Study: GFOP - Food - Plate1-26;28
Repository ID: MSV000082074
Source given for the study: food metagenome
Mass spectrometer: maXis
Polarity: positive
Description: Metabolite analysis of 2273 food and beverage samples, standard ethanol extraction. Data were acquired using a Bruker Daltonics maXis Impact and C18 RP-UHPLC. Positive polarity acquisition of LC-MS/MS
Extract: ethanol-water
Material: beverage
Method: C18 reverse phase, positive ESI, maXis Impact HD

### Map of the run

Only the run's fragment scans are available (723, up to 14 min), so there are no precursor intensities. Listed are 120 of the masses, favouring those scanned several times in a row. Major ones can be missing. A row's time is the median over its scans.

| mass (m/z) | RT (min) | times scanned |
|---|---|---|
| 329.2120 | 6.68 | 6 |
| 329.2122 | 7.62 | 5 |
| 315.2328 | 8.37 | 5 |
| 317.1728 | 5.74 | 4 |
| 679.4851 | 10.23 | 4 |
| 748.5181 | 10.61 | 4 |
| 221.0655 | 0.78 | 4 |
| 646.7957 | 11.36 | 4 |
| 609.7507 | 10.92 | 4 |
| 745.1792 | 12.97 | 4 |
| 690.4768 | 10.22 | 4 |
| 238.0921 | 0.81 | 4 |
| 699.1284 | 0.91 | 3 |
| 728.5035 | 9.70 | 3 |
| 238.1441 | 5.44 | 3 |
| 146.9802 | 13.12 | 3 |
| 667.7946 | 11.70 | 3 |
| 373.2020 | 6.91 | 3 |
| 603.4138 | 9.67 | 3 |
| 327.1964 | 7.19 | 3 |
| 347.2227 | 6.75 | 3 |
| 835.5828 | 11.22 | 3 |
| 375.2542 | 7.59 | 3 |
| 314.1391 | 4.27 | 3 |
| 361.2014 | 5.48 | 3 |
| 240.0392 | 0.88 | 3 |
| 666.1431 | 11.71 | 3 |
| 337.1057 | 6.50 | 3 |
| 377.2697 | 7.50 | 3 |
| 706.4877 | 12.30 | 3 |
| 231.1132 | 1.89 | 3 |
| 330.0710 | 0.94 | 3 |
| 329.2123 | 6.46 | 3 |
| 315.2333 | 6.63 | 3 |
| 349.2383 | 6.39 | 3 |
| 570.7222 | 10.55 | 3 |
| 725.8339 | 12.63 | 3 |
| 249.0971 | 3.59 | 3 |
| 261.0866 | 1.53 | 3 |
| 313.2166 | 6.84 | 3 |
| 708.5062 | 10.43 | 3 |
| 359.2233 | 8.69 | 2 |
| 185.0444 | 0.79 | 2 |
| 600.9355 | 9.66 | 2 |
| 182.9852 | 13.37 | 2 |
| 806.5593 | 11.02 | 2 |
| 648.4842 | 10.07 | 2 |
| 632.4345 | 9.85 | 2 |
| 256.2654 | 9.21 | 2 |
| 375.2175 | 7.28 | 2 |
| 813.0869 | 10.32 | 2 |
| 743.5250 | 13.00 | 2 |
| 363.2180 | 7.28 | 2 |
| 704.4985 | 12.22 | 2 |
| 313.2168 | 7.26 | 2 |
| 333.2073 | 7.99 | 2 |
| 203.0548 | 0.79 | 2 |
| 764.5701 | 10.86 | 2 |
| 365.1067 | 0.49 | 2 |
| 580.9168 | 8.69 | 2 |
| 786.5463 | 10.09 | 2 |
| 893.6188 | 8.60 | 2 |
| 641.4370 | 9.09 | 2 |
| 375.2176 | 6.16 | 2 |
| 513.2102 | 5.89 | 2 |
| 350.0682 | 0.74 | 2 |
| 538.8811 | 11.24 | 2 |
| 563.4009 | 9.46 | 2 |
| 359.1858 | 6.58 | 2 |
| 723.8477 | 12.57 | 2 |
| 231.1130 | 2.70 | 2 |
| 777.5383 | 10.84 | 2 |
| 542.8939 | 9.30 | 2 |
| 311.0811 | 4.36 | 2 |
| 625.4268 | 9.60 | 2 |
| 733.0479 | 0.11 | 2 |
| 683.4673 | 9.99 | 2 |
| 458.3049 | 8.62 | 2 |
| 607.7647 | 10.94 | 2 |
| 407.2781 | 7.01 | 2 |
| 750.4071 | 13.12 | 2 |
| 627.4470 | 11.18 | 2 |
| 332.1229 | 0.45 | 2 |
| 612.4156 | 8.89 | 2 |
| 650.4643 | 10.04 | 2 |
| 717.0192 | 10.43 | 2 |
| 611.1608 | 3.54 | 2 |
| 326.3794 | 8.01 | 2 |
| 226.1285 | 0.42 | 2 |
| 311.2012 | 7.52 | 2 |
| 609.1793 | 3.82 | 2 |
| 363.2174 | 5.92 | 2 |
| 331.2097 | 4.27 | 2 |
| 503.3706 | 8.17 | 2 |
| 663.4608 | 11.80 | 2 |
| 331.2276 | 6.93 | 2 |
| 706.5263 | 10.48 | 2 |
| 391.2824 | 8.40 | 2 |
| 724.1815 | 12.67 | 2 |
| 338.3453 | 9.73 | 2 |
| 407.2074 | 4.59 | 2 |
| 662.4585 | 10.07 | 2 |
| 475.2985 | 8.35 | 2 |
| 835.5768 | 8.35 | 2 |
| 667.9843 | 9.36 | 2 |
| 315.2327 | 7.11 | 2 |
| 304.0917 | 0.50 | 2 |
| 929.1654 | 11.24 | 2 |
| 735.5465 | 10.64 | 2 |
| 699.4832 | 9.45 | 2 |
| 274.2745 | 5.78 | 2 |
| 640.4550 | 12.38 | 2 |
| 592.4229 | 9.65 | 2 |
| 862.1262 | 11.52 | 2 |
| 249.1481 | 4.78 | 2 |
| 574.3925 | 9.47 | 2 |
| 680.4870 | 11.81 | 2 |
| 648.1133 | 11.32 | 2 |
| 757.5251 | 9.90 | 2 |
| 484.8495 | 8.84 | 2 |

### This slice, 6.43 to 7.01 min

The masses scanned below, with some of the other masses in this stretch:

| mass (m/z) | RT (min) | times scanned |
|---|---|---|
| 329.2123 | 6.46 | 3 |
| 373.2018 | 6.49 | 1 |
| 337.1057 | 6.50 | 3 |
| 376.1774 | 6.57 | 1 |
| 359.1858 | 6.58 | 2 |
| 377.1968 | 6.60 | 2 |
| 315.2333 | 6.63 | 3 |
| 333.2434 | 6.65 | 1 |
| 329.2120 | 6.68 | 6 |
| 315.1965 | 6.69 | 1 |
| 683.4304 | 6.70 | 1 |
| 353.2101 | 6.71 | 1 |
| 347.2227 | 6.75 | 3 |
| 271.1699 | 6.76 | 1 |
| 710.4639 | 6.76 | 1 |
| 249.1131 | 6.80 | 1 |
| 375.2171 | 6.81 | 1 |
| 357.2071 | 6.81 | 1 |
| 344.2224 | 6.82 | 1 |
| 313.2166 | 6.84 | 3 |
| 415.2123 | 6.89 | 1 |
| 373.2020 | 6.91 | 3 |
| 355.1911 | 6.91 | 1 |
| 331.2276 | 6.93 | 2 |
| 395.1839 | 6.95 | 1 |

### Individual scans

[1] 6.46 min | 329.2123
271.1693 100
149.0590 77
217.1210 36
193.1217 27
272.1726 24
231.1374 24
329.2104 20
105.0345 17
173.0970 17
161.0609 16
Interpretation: Ion formula probably C21H29O3+. Confidence 0.79.
Ranked candidates for C21H28O3 [M+H]+:
Cannabicoumaronone, CCCCCc1cc2c3c(coc3c1)C(CCC(C)=O)C(C)(C)O2 (10%)
none of these (90%)
Peak assignments:
105.0345 = C7H5O+
149.0590 = C9H9O2+
173.0970 = C12H13O+
193.1217 = C12H17O2+
231.1374 = C15H19O2+ loss of C6H10O
271.1693 = C18H23O2+ loss of C3H6O
329.2104 = precursor

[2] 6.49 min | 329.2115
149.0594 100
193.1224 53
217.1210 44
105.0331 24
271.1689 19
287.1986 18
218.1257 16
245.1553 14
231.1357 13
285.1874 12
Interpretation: Ion C21H29O3+, likely [M+H]+ of C21H28O3; structure open. Confidence 0.78.
Ranked candidates for C21H28O3 [M+H]+:
CCCCCc1cc(O)c2c(c1)OC(C)(C)C1CC=C(C=O)CC21 (39%)
CCCCCc1cc(O)c2c(c1)OC(C)(C)C1CCC(C=O)=CC21 (12%)
CCCCCc1cc(O)c2c(c1)OC(C)(C)C1CC(C(C)=O)=CC21 (4%)
none of these (45%)
Peak assignments:
105.0331 = C7H5O+
149.0594 = C9H9O2+
193.1224 = C12H17O2+
245.1553 = C16H21O2+ loss of C5H8O
271.1689 = C18H23O2+ loss of C3H6O

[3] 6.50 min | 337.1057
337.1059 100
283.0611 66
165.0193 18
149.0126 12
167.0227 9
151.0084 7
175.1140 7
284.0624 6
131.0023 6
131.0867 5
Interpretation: Reads as metal adduct ion. Confidence 0.50.

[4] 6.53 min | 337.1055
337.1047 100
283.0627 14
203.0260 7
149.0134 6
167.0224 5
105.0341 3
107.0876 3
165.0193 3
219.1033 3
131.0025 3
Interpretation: Reads as metal adduct ion. Confidence 0.50.

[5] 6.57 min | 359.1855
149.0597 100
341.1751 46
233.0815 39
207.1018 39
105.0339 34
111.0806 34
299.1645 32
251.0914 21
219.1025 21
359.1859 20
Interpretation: Likely Malabaricone C, O=C(CCCCCCCCc1ccc(O)c(O)c1)c1c(O)cccc1O (C21H26O5, [M+H]+). Confidence 0.81.
Ranked candidates for C21H26O5 [M+H]+:
Malabaricone C, O=C(CCCCCCCCc1ccc(O)c(O)c1)c1c(O)cccc1O (81%)
none of these (19%)
Peak assignments:
105.0339 = C7H5O+ benzoyl
111.0806 = C7H11O+
149.0597 = C9H9O2+
207.1018 = C12H15O3+
219.1025 = C13H15O3+
233.0815 = C13H13O4+
251.0914 = C13H15O5+
299.1645 = C19H23O3+ loss of C2H4O2
341.1751 = C21H25O4+ loss of H2O
359.1859 = precursor

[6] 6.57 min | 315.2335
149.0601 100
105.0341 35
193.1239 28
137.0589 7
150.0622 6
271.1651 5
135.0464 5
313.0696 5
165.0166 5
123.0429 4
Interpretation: Ion C21H31O2+, likely [M+H]+ of C21H30O2; structure open. Confidence 0.73.
Ranked candidates for C21H30O2 [M+H]+:
delta-8-tetrahydrocannabinol, CCCCCc1cc(O)c2c(c1)OC(C)(C)C1CC=C(C)CC21 (16%)
Isotetrahydrocannabinol, C=C(C)C1CCC2(C)CC1c1c(O)cc(CCCCC)cc1O2 (10%)
Cannabidiol, C=C(C)C1CCC(C)=CC1c1c(O)cc(CCCCC)cc1O (9%)
Cannabichromene, CCCCCc1cc(O)c2c(c1)OC(C)(CCC=C(C)C)C=C2 (5%)
Abnormal cannabidiol, C=C(C)C1CCC(C)=CC1c1c(O)cc(O)cc1CCCCC (4%)
none of these (56%)
Peak assignments:
105.0341 = C7H5O+
137.0589 = C8H9O2+
149.0601 = C9H9O2+

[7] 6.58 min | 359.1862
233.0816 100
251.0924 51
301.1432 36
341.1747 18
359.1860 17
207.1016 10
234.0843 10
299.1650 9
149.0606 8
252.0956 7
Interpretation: Ion formula C21H27O5+; adduct and structure open. Confidence 0.98.
Peak assignments:
149.0606 = C9H9O2+
207.1016 = C12H15O3+
233.0816 = C13H13O4+
251.0924 = C13H15O5+
299.1650 = C19H23O3+ loss of C2H4O2
301.1432 = C18H21O4+ loss of C3H6O
341.1747 = C21H25O4+ loss of H2O
359.1860 = precursor

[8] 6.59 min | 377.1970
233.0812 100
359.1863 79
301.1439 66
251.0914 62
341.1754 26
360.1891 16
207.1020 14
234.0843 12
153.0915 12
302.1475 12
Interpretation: Ion C21H29O6+, likely [M+H]+ of C21H28O6; structure open. Confidence 0.99. Class: Benzopyrans.
Peak assignments:
153.0915 = C9H13O2+
207.1020 = C12H15O3+
233.0812 = C13H13O4+
251.0914 = C13H15O5+
301.1439 = C18H21O4+ loss of C3H8O2
341.1754 = C21H25O4+ loss of 2 H2O
359.1863 = C21H27O5+ loss of H2O

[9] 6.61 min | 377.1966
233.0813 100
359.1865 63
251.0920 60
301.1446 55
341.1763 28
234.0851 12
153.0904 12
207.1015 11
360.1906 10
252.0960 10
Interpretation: Ion C21H29O6+, likely [M+H]+ of C21H28O6; structure open. Confidence 0.99. Class: Benzopyrans.
Peak assignments:
153.0904 = C9H13O2+
207.1015 = C12H15O3+
233.0813 = C13H13O4+
251.0920 = C13H15O5+
301.1446 = C18H21O4+ loss of C3H8O2
341.1763 = C21H25O4+ loss of 2 H2O
359.1865 = C21H27O5+ loss of H2O

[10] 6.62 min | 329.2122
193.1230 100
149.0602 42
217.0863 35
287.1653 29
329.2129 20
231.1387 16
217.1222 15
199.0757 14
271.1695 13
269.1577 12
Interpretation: Ion formula C21H29O3+; adduct and structure open. Confidence 0.99.
Peak assignments:
149.0602 = C9H9O2+
193.1230 = C12H17O2+
199.0757 = C13H11O2+
217.0863 = C13H13O3+
217.1222 = C14H17O2+
231.1387 = C15H19O2+ loss of C6H10O
271.1695 = C18H23O2+ loss of C3H6O
287.1653 = C18H23O3+ loss of C3H6
329.2129 = precursor

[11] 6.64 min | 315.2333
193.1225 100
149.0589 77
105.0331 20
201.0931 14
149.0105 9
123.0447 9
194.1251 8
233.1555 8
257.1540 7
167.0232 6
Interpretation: Ion C21H31O2+, likely [M+H]+ of C21H30O2; structure open. Confidence 0.73.
Ranked candidates for C21H30O2 [M+H]+:
delta-8-tetrahydrocannabinol, CCCCCc1cc(O)c2c(c1)OC(C)(C)C1CC=C(C)CC21 (16%)
Isotetrahydrocannabinol, C=C(C)C1CCC2(C)CC1c1c(O)cc(CCCCC)cc1O2 (10%)
Cannabidiol, C=C(C)C1CCC(C)=CC1c1c(O)cc(CCCCC)cc1O (9%)
Cannabichromene, CCCCCc1cc(O)c2c(c1)OC(C)(CCC=C(C)C)C=C2 (5%)
Abnormal cannabidiol, C=C(C)C1CCC(C)=CC1c1c(O)cc(O)cc1CCCCC (4%)
none of these (56%)
Peak assignments:
105.0331 = C7H5O+
123.0447 = C7H7O2+
149.0589 = C9H9O2+
193.1225 = C12H17O2+
257.1540 = C17H21O2+ loss of C4H10

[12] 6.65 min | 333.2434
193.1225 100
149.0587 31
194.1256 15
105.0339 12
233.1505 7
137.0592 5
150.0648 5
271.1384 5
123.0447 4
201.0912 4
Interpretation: Ion C21H33O3+, likely [M+H]+ of C21H32O3; structure open. Confidence 0.78.
Ranked candidates for C21H32O3 [M+H]+:
C=C(C)C(O)CCC(C)=CCc1c(O)cc(CCCCC)cc1O (8%)
CCCCCc1cc(O)c2c(c1)OC(C)(CCC=C(C)C)C(O)C2 (7%)
none of these (85%)
Peak assignments:
105.0339 = C7H5O+
123.0447 = C7H7O2+
137.0592 = C8H9O2+
193.1225 = C12H17O2+

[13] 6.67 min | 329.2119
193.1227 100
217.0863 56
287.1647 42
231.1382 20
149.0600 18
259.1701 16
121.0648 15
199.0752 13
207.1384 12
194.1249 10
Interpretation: Ion formula C21H29O3+; adduct and structure open. Confidence 0.99.
Peak assignments:
121.0648 = C8H9O+
149.0600 = C9H9O2+
193.1227 = C12H17O2+
199.0752 = C13H11O2+
207.1384 = C13H19O2+
217.0863 = C13H13O3+
231.1382 = C15H19O2+ loss of C6H10O
259.1701 = C17H23O2+ loss of C4H6O
287.1647 = C18H23O3+ loss of C3H6

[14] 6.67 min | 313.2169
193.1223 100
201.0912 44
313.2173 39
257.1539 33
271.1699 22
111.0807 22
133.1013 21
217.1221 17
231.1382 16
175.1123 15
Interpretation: Ion formula C21H29O2+; adduct and structure open. Confidence 1.00.
Peak assignments:
111.0807 = C7H11O+
133.1013 = C10H13+
175.1123 = C12H15O+
193.1223 = C12H17O2+
201.0912 = C13H13O2+
217.1221 = C14H17O2+ loss of C7H12
231.1382 = C15H19O2+ loss of C6H10
257.1539 = C17H21O2+ loss of C4H8
271.1699 = C18H23O2+ loss of C3H6
313.2173 = precursor

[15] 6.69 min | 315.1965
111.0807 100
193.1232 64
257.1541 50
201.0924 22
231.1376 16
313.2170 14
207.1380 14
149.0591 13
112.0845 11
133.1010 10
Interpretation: Ion formula probably C20H27O3+. This spectrum alone may not be enough to confirm it. Confidence 0.68.
Peak assignments:
111.0807 = C7H11O+
133.1010 = C10H13+
149.0591 = C9H9O2+
193.1232 = C12H17O2+
207.1380 = C13H19O2+
231.1376 = C15H19O2+ loss of C5H8O
257.1541 = C17H21O2+ loss of C3H6O

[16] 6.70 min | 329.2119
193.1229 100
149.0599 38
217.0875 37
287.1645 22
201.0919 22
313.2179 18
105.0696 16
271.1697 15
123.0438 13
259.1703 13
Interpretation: Ion C21H29O3+, likely [M+H]+ of C21H28O3; structure open. Confidence 0.88.
Ranked candidates for C21H28O3 [M+H]+:
CCCCCc1cc(O)c2c(c1)OC(C)(C)C1CCC(C=O)=CC21 (24%)
C=C(C)C1CCC(C=O)=CC1c1c(O)cc(CCCCC)cc1O (7%)
C=C(C=O)C1CCC(C)=CC1c1c(O)cc(CCCCC)cc1O (5%)
none of these (64%)
Peak assignments:
105.0696 = C8H9+
123.0438 = C7H7O2+
149.0599 = C9H9O2+
193.1229 = C12H17O2+
201.0919 = C13H13O2+
259.1703 = C17H23O2+ loss of C4H6O
271.1697 = C18H23O2+ loss of C3H6O
287.1645 = C18H23O3+ loss of C3H6

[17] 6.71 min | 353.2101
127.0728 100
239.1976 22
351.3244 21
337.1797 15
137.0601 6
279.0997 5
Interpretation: Tentative formulas, best first: C21H30NaO3+, score 0.14. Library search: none.

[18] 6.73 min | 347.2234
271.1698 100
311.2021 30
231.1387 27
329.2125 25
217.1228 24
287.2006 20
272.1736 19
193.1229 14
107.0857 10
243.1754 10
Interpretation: Ion formula C21H31O4+; adduct and structure open. Confidence 1.00.
Peak assignments:
107.0857 = C8H11+
193.1229 = C12H17O2+
217.1228 = C14H17O2+
231.1387 = C15H19O2+
243.1754 = C17H23O+
271.1698 = C18H23O2+ loss of C3H8O2
287.2006 = C19H27O2+ loss of C2H4O2
311.2021 = C21H27O2+ loss of 2 H2O
329.2125 = C21H29O3+ loss of H2O

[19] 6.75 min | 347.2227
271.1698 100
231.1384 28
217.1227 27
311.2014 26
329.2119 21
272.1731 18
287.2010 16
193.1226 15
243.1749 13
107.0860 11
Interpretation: Ion formula C21H31O4+; adduct and structure open. Confidence 1.00.
Peak assignments:
107.0860 = C8H11+
193.1226 = C12H17O2+
217.1227 = C14H17O2+
231.1384 = C15H19O2+
243.1749 = C17H23O+
271.1698 = C18H23O2+ loss of C3H8O2
287.2010 = C19H27O2+ loss of C2H4O2
311.2014 = C21H27O2+ loss of 2 H2O
329.2119 = C21H29O3+ loss of H2O

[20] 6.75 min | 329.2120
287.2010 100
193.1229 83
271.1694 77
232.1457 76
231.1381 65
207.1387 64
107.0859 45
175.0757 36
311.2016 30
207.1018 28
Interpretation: Ion formula C21H29O3+; adduct and structure open. Confidence 0.96.
Peak assignments:
107.0859 = C8H11+
175.0757 = C11H11O2+
193.1229 = C12H17O2+
207.1018 = C12H15O3+
207.1387 = C13H19O2+
231.1381 = C15H19O2+ loss of C6H10O
232.1457 = C15H20O2+•
271.1694 = C18H23O2+ loss of C3H6O
287.2010 = C19H27O2+ loss of C2H2O
311.2016 = C21H27O2+ loss of H2O

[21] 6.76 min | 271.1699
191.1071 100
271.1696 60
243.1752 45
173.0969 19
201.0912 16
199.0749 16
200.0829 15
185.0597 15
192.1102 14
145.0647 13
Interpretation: Ion formula probably C18H23O2+. Possibly formed in the source. Confidence 0.84.
Peak assignments:
145.0647 = C10H9O+
173.0969 = C12H13O+ loss of C6H10O
185.0597 = C12H9O2+ loss of C6H14
191.1071 = C12H15O2+ loss of C6H8
199.0749 = C13H11O2+ loss of C5H12
200.0829 = C13H12O2+•
201.0912 = C13H13O2+ loss of C5H10
243.1752 = C17H23O+ loss of CO
271.1696 = precursor

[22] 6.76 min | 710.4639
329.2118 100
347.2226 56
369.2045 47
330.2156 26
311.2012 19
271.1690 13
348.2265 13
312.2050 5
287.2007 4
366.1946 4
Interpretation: Ion formula probably C42H64NO8+. Confidence 0.80.
Peak assignments:
271.1690 = C18H23O2+
287.2007 = C19H27O2+
311.2012 = C21H27O2+
329.2118 = C21H29O3+
347.2226 = C21H31O4+
369.2045 = C23H29O4+

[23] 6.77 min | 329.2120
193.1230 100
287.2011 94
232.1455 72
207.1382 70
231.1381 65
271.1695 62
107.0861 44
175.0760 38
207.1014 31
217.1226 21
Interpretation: Ion formula C21H29O3+; adduct and structure open. Confidence 0.96.
Peak assignments:
107.0861 = C8H11+
175.0760 = C11H11O2+
193.1230 = C12H17O2+
207.1014 = C12H15O3+
207.1382 = C13H19O2+
217.1226 = C14H17O2+
231.1381 = C15H19O2+ loss of C6H10O
232.1455 = C15H20O2+•
271.1695 = C18H23O2+ loss of C3H6O
287.2011 = C19H27O2+ loss of C2H2O

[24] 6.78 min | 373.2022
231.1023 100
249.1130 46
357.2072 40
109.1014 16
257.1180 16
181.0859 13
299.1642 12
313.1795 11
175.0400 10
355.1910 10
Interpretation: Ion formula C22H29O5+; adduct and structure open. Confidence 0.99.
Peak assignments:
109.1014 = C8H13+
175.0400 = C10H7O3+
181.0859 = C10H13O3+
231.1023 = C14H15O3+
249.1130 = C14H17O4+
257.1180 = C16H17O3+
299.1642 = C19H23O3+ loss of C3H6O2
313.1795 = C20H25O3+ loss of C2H4O2
355.1910 = C22H27O4+ loss of H2O

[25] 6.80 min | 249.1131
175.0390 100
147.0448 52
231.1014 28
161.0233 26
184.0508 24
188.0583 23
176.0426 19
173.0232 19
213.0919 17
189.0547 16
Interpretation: Ion C14H17O4+, likely [M+H]+ of C14H16O4; structure open. Confidence 0.95.
Peak assignments:
147.0448 = C9H7O2+
161.0233 = C9H5O3+ loss of C5H12O
175.0390 = C10H7O3+ loss of C4H10O
189.0547 = C11H9O3+ loss of C3H8O
213.0919 = C14H13O2+ loss of 2 H2O
231.1014 = C14H15O3+ loss of H2O

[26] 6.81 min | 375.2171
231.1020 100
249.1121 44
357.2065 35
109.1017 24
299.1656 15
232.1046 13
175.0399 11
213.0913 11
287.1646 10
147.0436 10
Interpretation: Ion formula C22H31O5+; adduct and structure open. Confidence 0.99.
Peak assignments:
109.1017 = C8H13+
147.0436 = C9H7O2+
175.0399 = C10H7O3+
213.0913 = C14H13O2+
231.1020 = C14H15O3+
249.1121 = C14H17O4+
287.1646 = C18H23O3+ loss of C4H8O2
299.1656 = C19H23O3+ loss of C3H8O2
357.2065 = C22H29O4+ loss of H2O

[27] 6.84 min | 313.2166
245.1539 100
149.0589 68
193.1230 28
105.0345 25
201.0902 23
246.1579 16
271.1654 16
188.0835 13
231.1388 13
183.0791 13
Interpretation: Ion formula C21H29O2+; adduct and structure open. Confidence 1.00.
Ranked candidates:
11-Hydroxy-THC, CCCCCc1cc(O)c2c(c1)OC(C)(C)C1CCC(CO)=CC21 as [M+H-H2O]+ (22%)
7-Hydroxycannabidiol, C=C(C)C1CCC(CO)=CC1c1c(O)cc(CCCCC)cc1O as [M+H-H2O]+ (13%)
C=C(C)C1CCC(C)=C2Oc3cc(CCCCC)cc(O)c3C21 as [M+H]+ (10%)
8-Hydroxy-delta-9-THC, CCCCCc1cc(O)c2c(c1)OC(C)(C)C1CC(O)C(C)=CC21 as [M+H-H2O]+ (9%)
none of these (46%)
Peak assignments:
105.0345 = C7H5O+
149.0589 = C9H9O2+
188.0835 = C12H12O2+•
193.1230 = C12H17O2+
201.0902 = C13H13O2+
231.1388 = C15H19O2+ loss of C6H10
245.1539 = C16H21O2+ loss of C5H8

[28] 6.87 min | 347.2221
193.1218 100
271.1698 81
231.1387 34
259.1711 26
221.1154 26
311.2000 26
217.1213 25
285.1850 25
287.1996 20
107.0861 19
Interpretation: Ion C21H31O4+, likely [M+H]+ of C21H30O4; structure open. Confidence 0.91.
Ranked candidates for C21H30O4 [M+H]+:
Cannabimovone, C=C(C)C1CC(C(C)=O)C(O)C1c1c(O)cc(CCCCC)cc1O (18%)
CCCCCc1cc(O)c2c(c1)OC(C)(C)C1CCC(OCO)=CC21 (13%)
Cannabitriol, CCCCCc1cc(O)c2c(c1)OC(C)(C)C1=C2C(O)C(C)(O)CC1 (10%)
CCCCCc1cc(O)c2c(c1)OC(C)(C)C1=C2CC(C)(O)C(O)C1 (3%)
none of these (56%)
Peak assignments:
107.0861 = C8H11+
193.1218 = C12H17O2+
217.1213 = C14H17O2+
231.1387 = C15H19O2+
271.1698 = C18H23O2+ loss of C3H8O2
285.1850 = C19H25O2+ loss of C2H6O2
287.1996 = C19H27O2+ loss of C2H4O2
311.2000 = C21H27O2+ loss of 2 H2O

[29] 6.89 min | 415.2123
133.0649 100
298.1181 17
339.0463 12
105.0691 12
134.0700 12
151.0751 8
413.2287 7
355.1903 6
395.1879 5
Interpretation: Ion formula probably C24H31O6+. Confidence 0.72.
Peak assignments:
105.0691 = C8H9+
133.0649 = C9H9O+
151.0751 = C9H11O2+
355.1903 = C22H27O4+ loss of C2H4O2

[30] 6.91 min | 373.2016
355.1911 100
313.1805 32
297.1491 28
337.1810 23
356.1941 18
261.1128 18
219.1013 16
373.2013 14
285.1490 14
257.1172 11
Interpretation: Ion formula C22H29O5+; adduct and structure open. Confidence 0.99.
Peak assignments:
219.1013 = C13H15O3+
257.1172 = C16H17O3+
261.1128 = C15H17O4+
285.1490 = C18H21O3+ loss of C4H8O2
297.1491 = C19H21O3+ loss of C3H8O2
313.1805 = C20H25O3+ loss of C2H4O2
337.1810 = C22H25O3+ loss of 2 H2O
355.1911 = C22H27O4+ loss of H2O
373.2013 = precursor

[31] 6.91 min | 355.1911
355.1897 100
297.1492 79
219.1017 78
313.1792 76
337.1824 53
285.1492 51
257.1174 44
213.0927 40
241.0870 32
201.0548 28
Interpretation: Ion C22H27O4+, likely [M+H]+ of C22H26O4; structure open. Confidence 0.82.
Ranked candidates for C22H26O4 [M+H]+:
Cannabinolic acid, CCCCCc1cc2c(c(O)c1C(=O)O)-c1cc(C)ccc1C(C)(C)O2 (5%)
C=C1Oc2cc(CCCCC)c3c(c2C2C=C(C)CCC12)OCOC3=O (5%)
none of these (90%)
Peak assignments:
201.0548 = C12H9O3+
219.1017 = C13H15O3+
241.0870 = C15H13O3+
257.1174 = C16H17O3+ loss of C6H10O
285.1492 = C18H21O3+ loss of C4H6O
297.1492 = C19H21O3+ loss of C3H6O
313.1792 = C20H25O3+ loss of C2H2O
355.1897 = precursor

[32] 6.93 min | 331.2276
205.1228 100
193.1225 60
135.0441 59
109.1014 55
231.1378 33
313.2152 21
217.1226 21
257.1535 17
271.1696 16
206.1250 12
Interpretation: Ion formula C21H31O3+; adduct and structure open. Confidence 1.00.
Peak assignments:
109.1014 = C8H13+
135.0441 = C8H7O2+
193.1225 = C12H17O2+
205.1228 = C13H17O2+
217.1226 = C14H17O2+
231.1378 = C15H19O2+
257.1535 = C17H21O2+ loss of C4H10O
271.1696 = C18H23O2+ loss of C3H8O
313.2152 = C21H29O2+ loss of H2O

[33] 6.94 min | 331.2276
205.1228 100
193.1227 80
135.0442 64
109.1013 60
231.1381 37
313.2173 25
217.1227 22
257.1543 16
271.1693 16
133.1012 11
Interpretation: Ion formula C21H31O3+; adduct and structure open. Confidence 1.00.
Peak assignments:
109.1013 = C8H13+
133.1012 = C10H13+
135.0442 = C8H7O2+
193.1227 = C12H17O2+
205.1228 = C13H17O2+
217.1227 = C14H17O2+
231.1381 = C15H19O2+
257.1543 = C17H21O2+ loss of C4H10O
271.1693 = C18H23O2+ loss of C3H8O
313.2173 = C21H29O2+ loss of H2O

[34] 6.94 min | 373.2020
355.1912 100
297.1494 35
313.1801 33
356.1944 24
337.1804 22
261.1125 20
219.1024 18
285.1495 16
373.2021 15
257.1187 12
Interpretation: Ion formula C22H29O5+; adduct and structure open. Confidence 0.99.
Peak assignments:
219.1024 = C13H15O3+
257.1187 = C16H17O3+
261.1125 = C15H17O4+
285.1495 = C18H21O3+ loss of C4H8O2
297.1494 = C19H21O3+ loss of C3H8O2
313.1801 = C20H25O3+ loss of C2H4O2
337.1804 = C22H25O3+ loss of 2 H2O
355.1912 = C22H27O4+ loss of H2O
373.2021 = precursor

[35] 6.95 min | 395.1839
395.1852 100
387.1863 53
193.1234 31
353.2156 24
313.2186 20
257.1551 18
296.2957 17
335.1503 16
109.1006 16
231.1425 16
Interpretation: Ion formula C22H28NaO5+; adduct and structure open. This ion alone may not settle the call. Much of the strong signal is not assigned to this ion.

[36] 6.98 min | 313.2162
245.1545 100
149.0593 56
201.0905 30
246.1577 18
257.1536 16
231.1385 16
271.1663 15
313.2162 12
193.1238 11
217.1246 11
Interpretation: Ion formula C21H29O2+; adduct and structure open. Confidence 1.00.
Ranked candidates:
11-Hydroxy-THC, CCCCCc1cc(O)c2c(c1)OC(C)(C)C1CCC(CO)=CC21 as [M+H-H2O]+ (22%)
7-Hydroxycannabidiol, C=C(C)C1CCC(CO)=CC1c1c(O)cc(CCCCC)cc1O as [M+H-H2O]+ (13%)
C=C(C)C1CCC(C)=C2Oc3cc(CCCCC)cc(O)c3C21 as [M+H]+ (10%)
8-Hydroxy-delta-9-THC, CCCCCc1cc(O)c2c(c1)OC(C)(C)C1CC(O)C(C)=CC21 as [M+H-H2O]+ (9%)
none of these (46%)
Peak assignments:
149.0593 = C9H9O2+
201.0905 = C13H13O2+
231.1385 = C15H19O2+ loss of C6H10
245.1545 = C16H21O2+ loss of C5H8
257.1536 = C17H21O2+ loss of C4H8
313.2162 = precursor

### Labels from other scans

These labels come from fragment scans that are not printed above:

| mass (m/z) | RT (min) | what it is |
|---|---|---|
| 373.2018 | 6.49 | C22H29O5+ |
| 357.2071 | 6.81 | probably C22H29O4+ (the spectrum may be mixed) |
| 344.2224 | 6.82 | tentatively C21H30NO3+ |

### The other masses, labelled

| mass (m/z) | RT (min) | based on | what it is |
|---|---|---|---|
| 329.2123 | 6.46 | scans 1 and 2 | probably C21H28O3 [M+H]+ |
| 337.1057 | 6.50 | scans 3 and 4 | probably a metal adduct ion |
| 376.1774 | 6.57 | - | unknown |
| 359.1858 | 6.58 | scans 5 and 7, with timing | likely Malabaricone C, C21H26O5 [M+H]+, though it may just be [M+H-H2O]+ of the molecule that gives 377.1968 (C21H28O6) |
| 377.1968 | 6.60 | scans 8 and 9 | probably C21H28O6 [M+H]+ |
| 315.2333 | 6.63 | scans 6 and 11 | probably C21H30O2 [M+H]+ |
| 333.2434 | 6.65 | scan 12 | probably C21H32O3 [M+H]+ |
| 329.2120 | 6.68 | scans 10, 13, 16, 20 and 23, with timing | probably [M+H-H2O]+ of the molecule that gives 347.2227 (C21H30O4) |
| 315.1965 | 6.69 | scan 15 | tentatively C20H27O3+ |
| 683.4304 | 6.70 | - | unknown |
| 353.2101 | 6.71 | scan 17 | unknown |
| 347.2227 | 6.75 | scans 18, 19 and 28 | probably C21H30O4 [M+H]+ |
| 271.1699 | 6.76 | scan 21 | tentatively C18H23O2+ |
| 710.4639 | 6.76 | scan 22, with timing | probably [2M+NH4]+ of the molecule that gives 347.2227 (C21H30O4) |
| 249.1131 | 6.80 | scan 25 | probably C14H16O4 [M+H]+ |
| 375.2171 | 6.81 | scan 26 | C22H31O5+ |
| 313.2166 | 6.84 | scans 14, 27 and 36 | C21H29O2+ |
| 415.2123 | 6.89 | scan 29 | tentatively C24H31O6+ |
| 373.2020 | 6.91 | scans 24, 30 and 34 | C22H29O5+ |
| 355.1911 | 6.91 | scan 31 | probably C22H26O4 [M+H]+ |
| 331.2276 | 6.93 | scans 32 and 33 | C21H31O3+ |
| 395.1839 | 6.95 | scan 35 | probably C22H28NaO5+ (the spectrum may be mixed) |

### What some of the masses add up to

- At 6.75 min, 3 masses probably come from one molecule, C21H30O4: 347.2227 [M+H]+, 329.2120 [M+H-H2O]+ and 710.4639 [2M+NH4]+.